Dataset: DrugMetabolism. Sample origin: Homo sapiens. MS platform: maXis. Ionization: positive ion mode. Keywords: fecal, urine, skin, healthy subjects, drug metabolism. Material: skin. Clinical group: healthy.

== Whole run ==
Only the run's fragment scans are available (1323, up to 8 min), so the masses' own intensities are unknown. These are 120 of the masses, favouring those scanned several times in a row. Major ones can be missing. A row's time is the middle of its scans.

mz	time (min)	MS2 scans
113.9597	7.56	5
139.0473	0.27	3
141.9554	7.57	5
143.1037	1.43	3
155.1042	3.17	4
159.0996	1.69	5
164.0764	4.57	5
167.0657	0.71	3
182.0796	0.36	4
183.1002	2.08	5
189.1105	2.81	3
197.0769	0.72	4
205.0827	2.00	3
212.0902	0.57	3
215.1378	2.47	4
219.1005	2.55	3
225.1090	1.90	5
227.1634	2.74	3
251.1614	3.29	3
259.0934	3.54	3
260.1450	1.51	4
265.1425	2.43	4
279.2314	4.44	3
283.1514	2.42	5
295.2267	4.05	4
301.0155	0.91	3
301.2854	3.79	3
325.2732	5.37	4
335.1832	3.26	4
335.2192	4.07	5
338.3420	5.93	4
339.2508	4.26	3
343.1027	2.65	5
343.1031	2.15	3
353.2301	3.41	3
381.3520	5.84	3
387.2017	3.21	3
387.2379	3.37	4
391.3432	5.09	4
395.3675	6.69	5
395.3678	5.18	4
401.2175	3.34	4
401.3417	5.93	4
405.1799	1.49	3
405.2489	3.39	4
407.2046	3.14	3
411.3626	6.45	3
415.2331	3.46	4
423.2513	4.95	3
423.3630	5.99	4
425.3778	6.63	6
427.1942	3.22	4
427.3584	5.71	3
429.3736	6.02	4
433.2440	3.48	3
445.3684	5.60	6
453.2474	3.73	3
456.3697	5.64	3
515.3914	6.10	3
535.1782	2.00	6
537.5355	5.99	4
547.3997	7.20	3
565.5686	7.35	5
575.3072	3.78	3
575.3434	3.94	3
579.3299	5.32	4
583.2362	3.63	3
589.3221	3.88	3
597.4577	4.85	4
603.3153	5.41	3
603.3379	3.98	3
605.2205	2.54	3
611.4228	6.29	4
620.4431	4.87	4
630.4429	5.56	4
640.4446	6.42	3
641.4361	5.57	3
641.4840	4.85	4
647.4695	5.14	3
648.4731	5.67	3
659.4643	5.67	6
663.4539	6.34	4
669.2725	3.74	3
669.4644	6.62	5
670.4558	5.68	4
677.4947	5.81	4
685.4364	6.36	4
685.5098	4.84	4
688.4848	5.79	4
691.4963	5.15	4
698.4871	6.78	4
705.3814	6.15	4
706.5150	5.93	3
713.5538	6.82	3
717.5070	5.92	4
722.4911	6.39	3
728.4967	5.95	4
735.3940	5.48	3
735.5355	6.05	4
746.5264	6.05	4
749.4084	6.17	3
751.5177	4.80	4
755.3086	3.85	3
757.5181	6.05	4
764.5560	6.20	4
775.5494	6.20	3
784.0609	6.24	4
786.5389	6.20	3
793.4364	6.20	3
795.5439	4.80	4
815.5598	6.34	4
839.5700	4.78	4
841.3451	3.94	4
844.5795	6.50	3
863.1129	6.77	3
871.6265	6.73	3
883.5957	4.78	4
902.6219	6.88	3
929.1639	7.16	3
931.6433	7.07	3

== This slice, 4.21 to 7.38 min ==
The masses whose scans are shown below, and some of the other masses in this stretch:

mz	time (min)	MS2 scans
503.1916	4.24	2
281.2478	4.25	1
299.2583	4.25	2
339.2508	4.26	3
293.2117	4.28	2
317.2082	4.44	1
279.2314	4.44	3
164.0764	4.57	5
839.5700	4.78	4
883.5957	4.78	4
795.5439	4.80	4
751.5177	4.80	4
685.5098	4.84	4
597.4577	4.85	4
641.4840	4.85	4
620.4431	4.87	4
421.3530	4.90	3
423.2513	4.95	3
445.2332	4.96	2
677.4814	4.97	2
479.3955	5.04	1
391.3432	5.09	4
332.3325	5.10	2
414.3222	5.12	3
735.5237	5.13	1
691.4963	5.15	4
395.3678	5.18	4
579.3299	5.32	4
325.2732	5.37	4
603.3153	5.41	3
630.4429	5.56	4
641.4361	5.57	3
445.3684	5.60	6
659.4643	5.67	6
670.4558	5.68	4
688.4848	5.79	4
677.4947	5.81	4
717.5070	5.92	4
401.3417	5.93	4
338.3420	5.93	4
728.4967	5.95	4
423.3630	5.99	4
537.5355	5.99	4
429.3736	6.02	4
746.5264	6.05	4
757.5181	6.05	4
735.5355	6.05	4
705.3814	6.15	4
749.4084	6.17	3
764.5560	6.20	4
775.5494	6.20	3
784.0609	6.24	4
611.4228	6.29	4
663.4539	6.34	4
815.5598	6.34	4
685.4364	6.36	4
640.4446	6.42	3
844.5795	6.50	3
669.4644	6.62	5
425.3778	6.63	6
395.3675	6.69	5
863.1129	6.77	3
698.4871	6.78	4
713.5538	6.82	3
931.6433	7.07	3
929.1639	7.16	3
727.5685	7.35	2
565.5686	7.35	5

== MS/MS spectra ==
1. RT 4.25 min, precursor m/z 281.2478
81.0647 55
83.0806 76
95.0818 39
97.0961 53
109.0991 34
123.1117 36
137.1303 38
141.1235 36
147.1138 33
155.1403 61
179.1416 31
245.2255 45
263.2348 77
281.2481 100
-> Composition C18H33O2+; not identified further. Much of the strong signal is not assigned to this ion.

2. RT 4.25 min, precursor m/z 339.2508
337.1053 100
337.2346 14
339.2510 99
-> Best ion formula, uncertain: C18H36NaO4+.

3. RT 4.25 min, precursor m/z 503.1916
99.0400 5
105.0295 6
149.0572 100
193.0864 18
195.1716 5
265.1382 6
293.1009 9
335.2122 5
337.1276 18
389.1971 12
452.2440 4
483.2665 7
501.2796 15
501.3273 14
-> Composition C26H31O10+; not identified further. A better scan would help confirm this. Much of the strong signal is not assigned to this ion.

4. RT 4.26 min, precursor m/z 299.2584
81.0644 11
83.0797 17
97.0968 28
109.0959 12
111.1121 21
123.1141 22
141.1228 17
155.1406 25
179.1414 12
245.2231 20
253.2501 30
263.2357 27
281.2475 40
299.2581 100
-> Composition C18H35O3+; not identified further. A better scan would help confirm this.

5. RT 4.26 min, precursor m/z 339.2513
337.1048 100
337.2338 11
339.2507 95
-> Best ion formula, uncertain: C18H36NaO4+.

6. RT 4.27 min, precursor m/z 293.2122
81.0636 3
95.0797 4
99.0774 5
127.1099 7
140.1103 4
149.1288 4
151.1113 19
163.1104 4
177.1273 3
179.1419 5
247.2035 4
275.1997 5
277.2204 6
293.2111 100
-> Best ion formula, uncertain: C18H29O3+. Confidence 0.61.
Structure candidates for C18H28O3 [M+H]+, most likely first:
- Mueggelone, CCC=CCC1OC1C=CC1CCCCCCCC(=O)O1, p=0.10
- 2-(4-hydroxy-3,5-dipentylphenyl)acetic acid, CCCCCc1cc(CC(=O)O)cc(CCCCC)c1O, p=0.09
- other, p=0.81
Annotated peaks:
- m/z 293.2111 C18H29O3+ (precursor)
- m/z 275.1997 C18H27O2+ (loss of H2O)
- m/z 247.2035 C17H27O+ (loss of CH2O2)
- m/z 179.1419 C12H19O+ (loss of C6H10O2)
- m/z 177.1273 C12H17O+ (loss of C6H12O2)
- m/z 163.1104 C11H15O+ (loss of C7H14O2)
- m/z 151.1113 C10H15O+ (loss of C8H14O2)
- m/z 127.1099 C8H15O+ (loss of C10H14O2)

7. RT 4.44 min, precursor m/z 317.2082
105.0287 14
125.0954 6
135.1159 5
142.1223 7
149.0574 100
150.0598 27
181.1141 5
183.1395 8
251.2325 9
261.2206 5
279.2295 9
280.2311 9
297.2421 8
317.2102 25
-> Best ion formula, uncertain: C20H29O3+. A better scan would help confirm this. Confidence 0.65.
Annotated peaks:
- m/z 317.2102 C20H29O3+ (precursor)
- m/z 261.2206 C18H29O+ (loss of C2O2)
- m/z 149.0574 C9H9O2+ (loss of C11H20O)
- m/z 135.1159 C10H15+ (loss of C10H14O3)
- m/z 125.0954 C8H13O+ (loss of C12H16O2)

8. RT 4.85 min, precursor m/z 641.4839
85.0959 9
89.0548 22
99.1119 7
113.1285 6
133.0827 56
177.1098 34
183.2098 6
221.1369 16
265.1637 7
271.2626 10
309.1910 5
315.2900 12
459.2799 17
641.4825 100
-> Composition C33H69O11+; not identified further. Confidence 0.98. Class: Organooxygen compounds.
Annotated peaks:
- m/z 641.4825 C33H69O11+ (precursor)
- m/z 459.2799 C20H43O11+ (loss of C13H26)
- m/z 315.2900 C19H39O3+
- m/z 309.1910 C14H29O7+
- m/z 271.2626 C17H35O2+
- m/z 265.1637 C12H25O6+
- m/z 221.1369 C10H21O5+
- m/z 183.2098 C13H27+
- m/z 177.1098 C8H17O4+

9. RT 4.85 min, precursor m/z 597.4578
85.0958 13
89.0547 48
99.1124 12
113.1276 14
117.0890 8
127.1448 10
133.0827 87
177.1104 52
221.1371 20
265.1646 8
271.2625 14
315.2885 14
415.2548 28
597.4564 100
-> Ion C31H65O10+, likely [M+H]+ of C31H64O10; structure open.

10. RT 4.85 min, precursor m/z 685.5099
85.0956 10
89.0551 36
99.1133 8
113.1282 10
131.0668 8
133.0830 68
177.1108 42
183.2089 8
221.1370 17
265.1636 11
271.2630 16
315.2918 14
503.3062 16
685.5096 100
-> Best ion formula, uncertain: C35H73O12+. A better scan would help confirm this.

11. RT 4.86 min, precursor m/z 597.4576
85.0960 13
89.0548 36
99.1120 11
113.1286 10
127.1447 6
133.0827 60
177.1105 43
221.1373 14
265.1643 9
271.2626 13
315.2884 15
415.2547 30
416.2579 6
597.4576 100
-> Ion C31H65O10+, likely [M+H]+ of C31H64O10; structure open.

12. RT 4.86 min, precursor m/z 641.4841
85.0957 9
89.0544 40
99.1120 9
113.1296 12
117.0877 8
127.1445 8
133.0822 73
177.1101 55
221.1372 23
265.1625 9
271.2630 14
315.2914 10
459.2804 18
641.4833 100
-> Best ion formula, uncertain: C33H69O11+. A better scan would help confirm this.

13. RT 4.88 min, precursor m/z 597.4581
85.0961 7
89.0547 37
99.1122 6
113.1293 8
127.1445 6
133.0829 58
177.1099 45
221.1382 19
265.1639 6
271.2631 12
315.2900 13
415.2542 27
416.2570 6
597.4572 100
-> Ion C31H65O10+, likely [M+H]+ of C31H64O10; structure open.

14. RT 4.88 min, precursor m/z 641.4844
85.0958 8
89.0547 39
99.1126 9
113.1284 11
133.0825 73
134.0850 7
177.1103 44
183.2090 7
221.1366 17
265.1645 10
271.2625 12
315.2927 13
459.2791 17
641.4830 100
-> Best ion formula, uncertain: C33H69O11+. A better scan would help confirm this.

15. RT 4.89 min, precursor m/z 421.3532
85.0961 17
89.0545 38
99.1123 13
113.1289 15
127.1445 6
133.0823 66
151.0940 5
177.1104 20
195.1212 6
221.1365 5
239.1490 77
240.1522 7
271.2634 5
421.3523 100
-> Composition C23H49O6+; not identified further. A better scan would help confirm this.

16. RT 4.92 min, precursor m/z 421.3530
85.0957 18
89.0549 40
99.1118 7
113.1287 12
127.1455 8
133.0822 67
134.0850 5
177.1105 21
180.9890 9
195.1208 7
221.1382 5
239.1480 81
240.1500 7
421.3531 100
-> Composition C23H49O6+; not identified further. A better scan would help confirm this.

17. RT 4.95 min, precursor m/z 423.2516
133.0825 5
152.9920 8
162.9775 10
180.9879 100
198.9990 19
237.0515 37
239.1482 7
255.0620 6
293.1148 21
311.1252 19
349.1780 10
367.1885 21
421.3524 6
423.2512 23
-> Likely dibutyl 2-dibutoxyphosphorylbutanedioate, CCCCOC(=O)CC(C(=O)OCCCC)P(=O)(OCCCC)OCCCC (C20H39O7P, [M+H]+). Confidence 0.76.
Structure candidates for C20H39O7P [M+H]+, most likely first:
- dibutyl 2-dibutoxyphosphorylbutanedioate, CCCCOC(=O)CC(C(=O)OCCCC)P(=O)(OCCCC)OCCCC, p=0.76
- other, p=0.24
Annotated peaks:
- m/z 423.2512 C20H40O7P+ (precursor)
- m/z 367.1885 C16H32O7P+ (loss of C4H8)
- m/z 349.1780 C16H30O6P+ (loss of C4H10O)
- m/z 311.1252 C12H24O7P+ (loss of C8H16)
- m/z 293.1148 C12H22O6P+ (loss of C8H18O)
- m/z 255.0620 C8H16O7P+ (loss of C12H24)
- m/z 237.0515 C8H14O6P+ (loss of C12H26O)
- m/z 198.9990 C4H8O7P+
- m/z 180.9879 C4H6O6P+
- m/z 162.9775 C4H4O5P+

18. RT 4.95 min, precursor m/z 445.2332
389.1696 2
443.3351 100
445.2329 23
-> Comes out with scan 17, and together they fit one molecule, C20H39O7P, as [M+H]+ there and [M+Na]+ here. So this ion is probably C20H39NaO7P+.

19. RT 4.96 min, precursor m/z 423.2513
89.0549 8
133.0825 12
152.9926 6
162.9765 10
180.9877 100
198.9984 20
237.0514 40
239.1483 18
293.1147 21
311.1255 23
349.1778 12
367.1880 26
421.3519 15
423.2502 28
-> Likely dibutyl 2-dibutoxyphosphorylbutanedioate, CCCCOC(=O)CC(C(=O)OCCCC)P(=O)(OCCCC)OCCCC (C20H39O7P, [M+H]+). Confidence 0.76.
Structure candidates for C20H39O7P [M+H]+, most likely first:
- dibutyl 2-dibutoxyphosphorylbutanedioate, CCCCOC(=O)CC(C(=O)OCCCC)P(=O)(OCCCC)OCCCC, p=0.76
- other, p=0.24
Annotated peaks:
- m/z 423.2502 C20H40O7P+ (precursor)
- m/z 367.1880 C16H32O7P+ (loss of C4H8)
- m/z 349.1778 C16H30O6P+ (loss of C4H10O)
- m/z 311.1255 C12H24O7P+ (loss of C8H16)
- m/z 293.1147 C12H22O6P+ (loss of C8H18O)
- m/z 237.0514 C8H14O6P+ (loss of C12H26O)
- m/z 198.9984 C4H8O7P+
- m/z 180.9877 C4H6O6P+
- m/z 152.9926 C3H6O5P+

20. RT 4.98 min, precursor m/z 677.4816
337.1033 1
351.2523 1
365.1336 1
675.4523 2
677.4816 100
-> Composition C34H70NaO11+; not identified further. Another ion of the same compound would help confirm this.

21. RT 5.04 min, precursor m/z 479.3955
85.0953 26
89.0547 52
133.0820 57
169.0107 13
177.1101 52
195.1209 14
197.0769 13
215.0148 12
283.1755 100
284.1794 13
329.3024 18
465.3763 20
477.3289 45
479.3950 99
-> Best ion formula, uncertain: C26H55O7+.

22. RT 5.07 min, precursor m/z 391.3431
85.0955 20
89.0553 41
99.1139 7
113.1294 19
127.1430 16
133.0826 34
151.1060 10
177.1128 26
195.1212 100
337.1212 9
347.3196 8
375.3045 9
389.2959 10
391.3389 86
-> Best ion formula, uncertain: C22H47O5+. A better scan would help confirm this.

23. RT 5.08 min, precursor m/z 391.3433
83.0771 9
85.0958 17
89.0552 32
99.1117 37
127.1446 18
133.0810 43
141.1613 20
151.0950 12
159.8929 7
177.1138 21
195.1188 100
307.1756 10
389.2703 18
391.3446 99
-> Best ion formula, uncertain: C22H47O5+. A better scan would help confirm this. Much of the strong signal is not assigned to this ion.

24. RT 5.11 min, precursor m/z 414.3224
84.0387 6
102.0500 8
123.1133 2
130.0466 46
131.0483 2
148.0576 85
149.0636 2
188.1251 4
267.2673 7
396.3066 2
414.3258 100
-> Best ion formula, uncertain: C23H44NO5+. A better scan would help confirm this.

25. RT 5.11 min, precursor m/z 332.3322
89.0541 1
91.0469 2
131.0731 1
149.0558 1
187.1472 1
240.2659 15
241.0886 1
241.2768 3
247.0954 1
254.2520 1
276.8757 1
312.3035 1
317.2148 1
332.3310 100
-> Tentatively Benzyl-dimethyl-tetradecylammonium, CCCCCCCCCCCCCC[N+](C)(C)Cc1ccccc1 or a related isomer (C23H42N, [M]+). Confidence 0.58.
Annotated peaks:
- m/z 332.3310 C23H42N+ (precursor)
- m/z 240.2659 C16H34N+ (loss of C7H8)

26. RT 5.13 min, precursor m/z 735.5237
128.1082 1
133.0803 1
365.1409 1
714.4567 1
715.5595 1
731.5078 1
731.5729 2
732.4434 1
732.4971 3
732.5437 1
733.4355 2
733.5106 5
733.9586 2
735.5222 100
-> Best ion formula, uncertain: C37H76NaO12+. Another ion of the same compound would help confirm this.

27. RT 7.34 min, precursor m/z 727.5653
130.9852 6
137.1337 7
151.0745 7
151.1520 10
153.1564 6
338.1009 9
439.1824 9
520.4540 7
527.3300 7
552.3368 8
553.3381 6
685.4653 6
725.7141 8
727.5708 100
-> Best ion formula, uncertain: C41H78N2O6P+. What was isolated is the M+2 isotope of that ion.

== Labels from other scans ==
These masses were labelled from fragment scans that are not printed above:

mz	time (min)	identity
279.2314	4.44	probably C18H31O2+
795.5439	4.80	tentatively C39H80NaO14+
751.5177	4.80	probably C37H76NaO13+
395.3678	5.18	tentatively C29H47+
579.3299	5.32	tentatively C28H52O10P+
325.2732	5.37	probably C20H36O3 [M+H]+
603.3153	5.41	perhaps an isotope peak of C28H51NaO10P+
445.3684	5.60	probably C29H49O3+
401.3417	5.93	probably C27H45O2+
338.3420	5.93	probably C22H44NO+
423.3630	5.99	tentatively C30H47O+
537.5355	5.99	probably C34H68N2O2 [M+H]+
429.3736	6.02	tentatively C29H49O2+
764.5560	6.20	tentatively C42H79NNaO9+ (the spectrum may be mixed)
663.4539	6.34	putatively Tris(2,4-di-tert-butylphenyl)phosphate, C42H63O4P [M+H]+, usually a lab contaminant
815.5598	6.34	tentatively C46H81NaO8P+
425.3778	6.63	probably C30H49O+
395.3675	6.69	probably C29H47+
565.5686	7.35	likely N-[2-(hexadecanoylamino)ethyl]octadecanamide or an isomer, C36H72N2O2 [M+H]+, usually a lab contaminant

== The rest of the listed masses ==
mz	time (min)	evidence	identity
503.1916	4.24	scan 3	probably C26H31O10+ (the spectrum may be mixed)
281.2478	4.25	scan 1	probably C18H33O2+ (the spectrum may be mixed)
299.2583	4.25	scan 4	probably C18H35O3+
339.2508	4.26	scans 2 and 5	tentatively C18H36NaO4+
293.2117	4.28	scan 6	tentatively C18H29O3+
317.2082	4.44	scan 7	tentatively C20H29O3+
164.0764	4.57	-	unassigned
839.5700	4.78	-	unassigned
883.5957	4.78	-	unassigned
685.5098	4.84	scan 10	tentatively C35H73O12+
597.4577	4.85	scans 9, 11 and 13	probably C31H64O10 [M+H]+
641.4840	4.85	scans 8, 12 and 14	C33H69O11+
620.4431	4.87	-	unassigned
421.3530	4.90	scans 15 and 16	probably C23H49O6+
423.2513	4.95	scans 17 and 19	likely dibutyl 2-dibutoxyphosphorylbutanedioate, C20H39O7P [M+H]+, usually a lab contaminant
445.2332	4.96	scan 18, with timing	probably [M+Na]+ of the molecule that gives 423.2513 (likely dibutyl 2-dibutoxyphosphorylbutanedioate), usually a lab contaminant
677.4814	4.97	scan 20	probably C34H70NaO11+
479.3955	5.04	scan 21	tentatively C26H55O7+, in a PEG-type series, so probably a contaminant
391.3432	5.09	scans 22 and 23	tentatively C22H47O5+, in a PEG-type series, so probably a contaminant
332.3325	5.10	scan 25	tentatively Benzyl-dimethyl-tetradecylammonium or an isomer, C23H42N [M]+, usually a lab contaminant
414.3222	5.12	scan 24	tentatively C23H44NO5+
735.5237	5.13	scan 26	tentatively C37H76NaO12+
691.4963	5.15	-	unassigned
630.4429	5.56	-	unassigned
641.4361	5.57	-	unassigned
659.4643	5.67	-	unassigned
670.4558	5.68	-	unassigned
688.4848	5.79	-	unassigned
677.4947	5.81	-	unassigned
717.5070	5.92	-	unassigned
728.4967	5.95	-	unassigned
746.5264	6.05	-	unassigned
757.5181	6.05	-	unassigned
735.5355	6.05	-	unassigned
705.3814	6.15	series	likely an ethoxylated polymer, one of a series 44.026 Da apart in neutral mass
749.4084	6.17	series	likely an ethoxylated polymer, one of a series 44.026 Da apart in neutral mass
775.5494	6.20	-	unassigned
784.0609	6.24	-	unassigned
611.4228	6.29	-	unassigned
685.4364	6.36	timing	probably [M+Na]+ of the molecule that gives 663.4539 (putatively Tris(2,4-di-tert-butylphenyl)phosphate), usually a lab contaminant
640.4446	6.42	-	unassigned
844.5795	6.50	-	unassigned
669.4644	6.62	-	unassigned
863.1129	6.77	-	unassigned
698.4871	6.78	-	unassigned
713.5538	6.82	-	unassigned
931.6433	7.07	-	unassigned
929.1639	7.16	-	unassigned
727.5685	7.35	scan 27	perhaps an isotope peak of C41H78N2O6P+

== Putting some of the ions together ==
- At 4.95 min, 2 masses probably come from one molecule, likely dibutyl 2-dibutoxyphosphorylbutanedioate (C20H39O7P), usually a lab contaminant: 423.2513 [M+H]+ and 445.2332 [M+Na]+.
- At 6.34 min, 2 masses probably come from one molecule, putatively Tris(2,4-di-tert-butylphenyl)phosphate (C42H63O4P), usually a lab contaminant: 663.4539 [M+H]+ and 685.4364 [M+Na]+.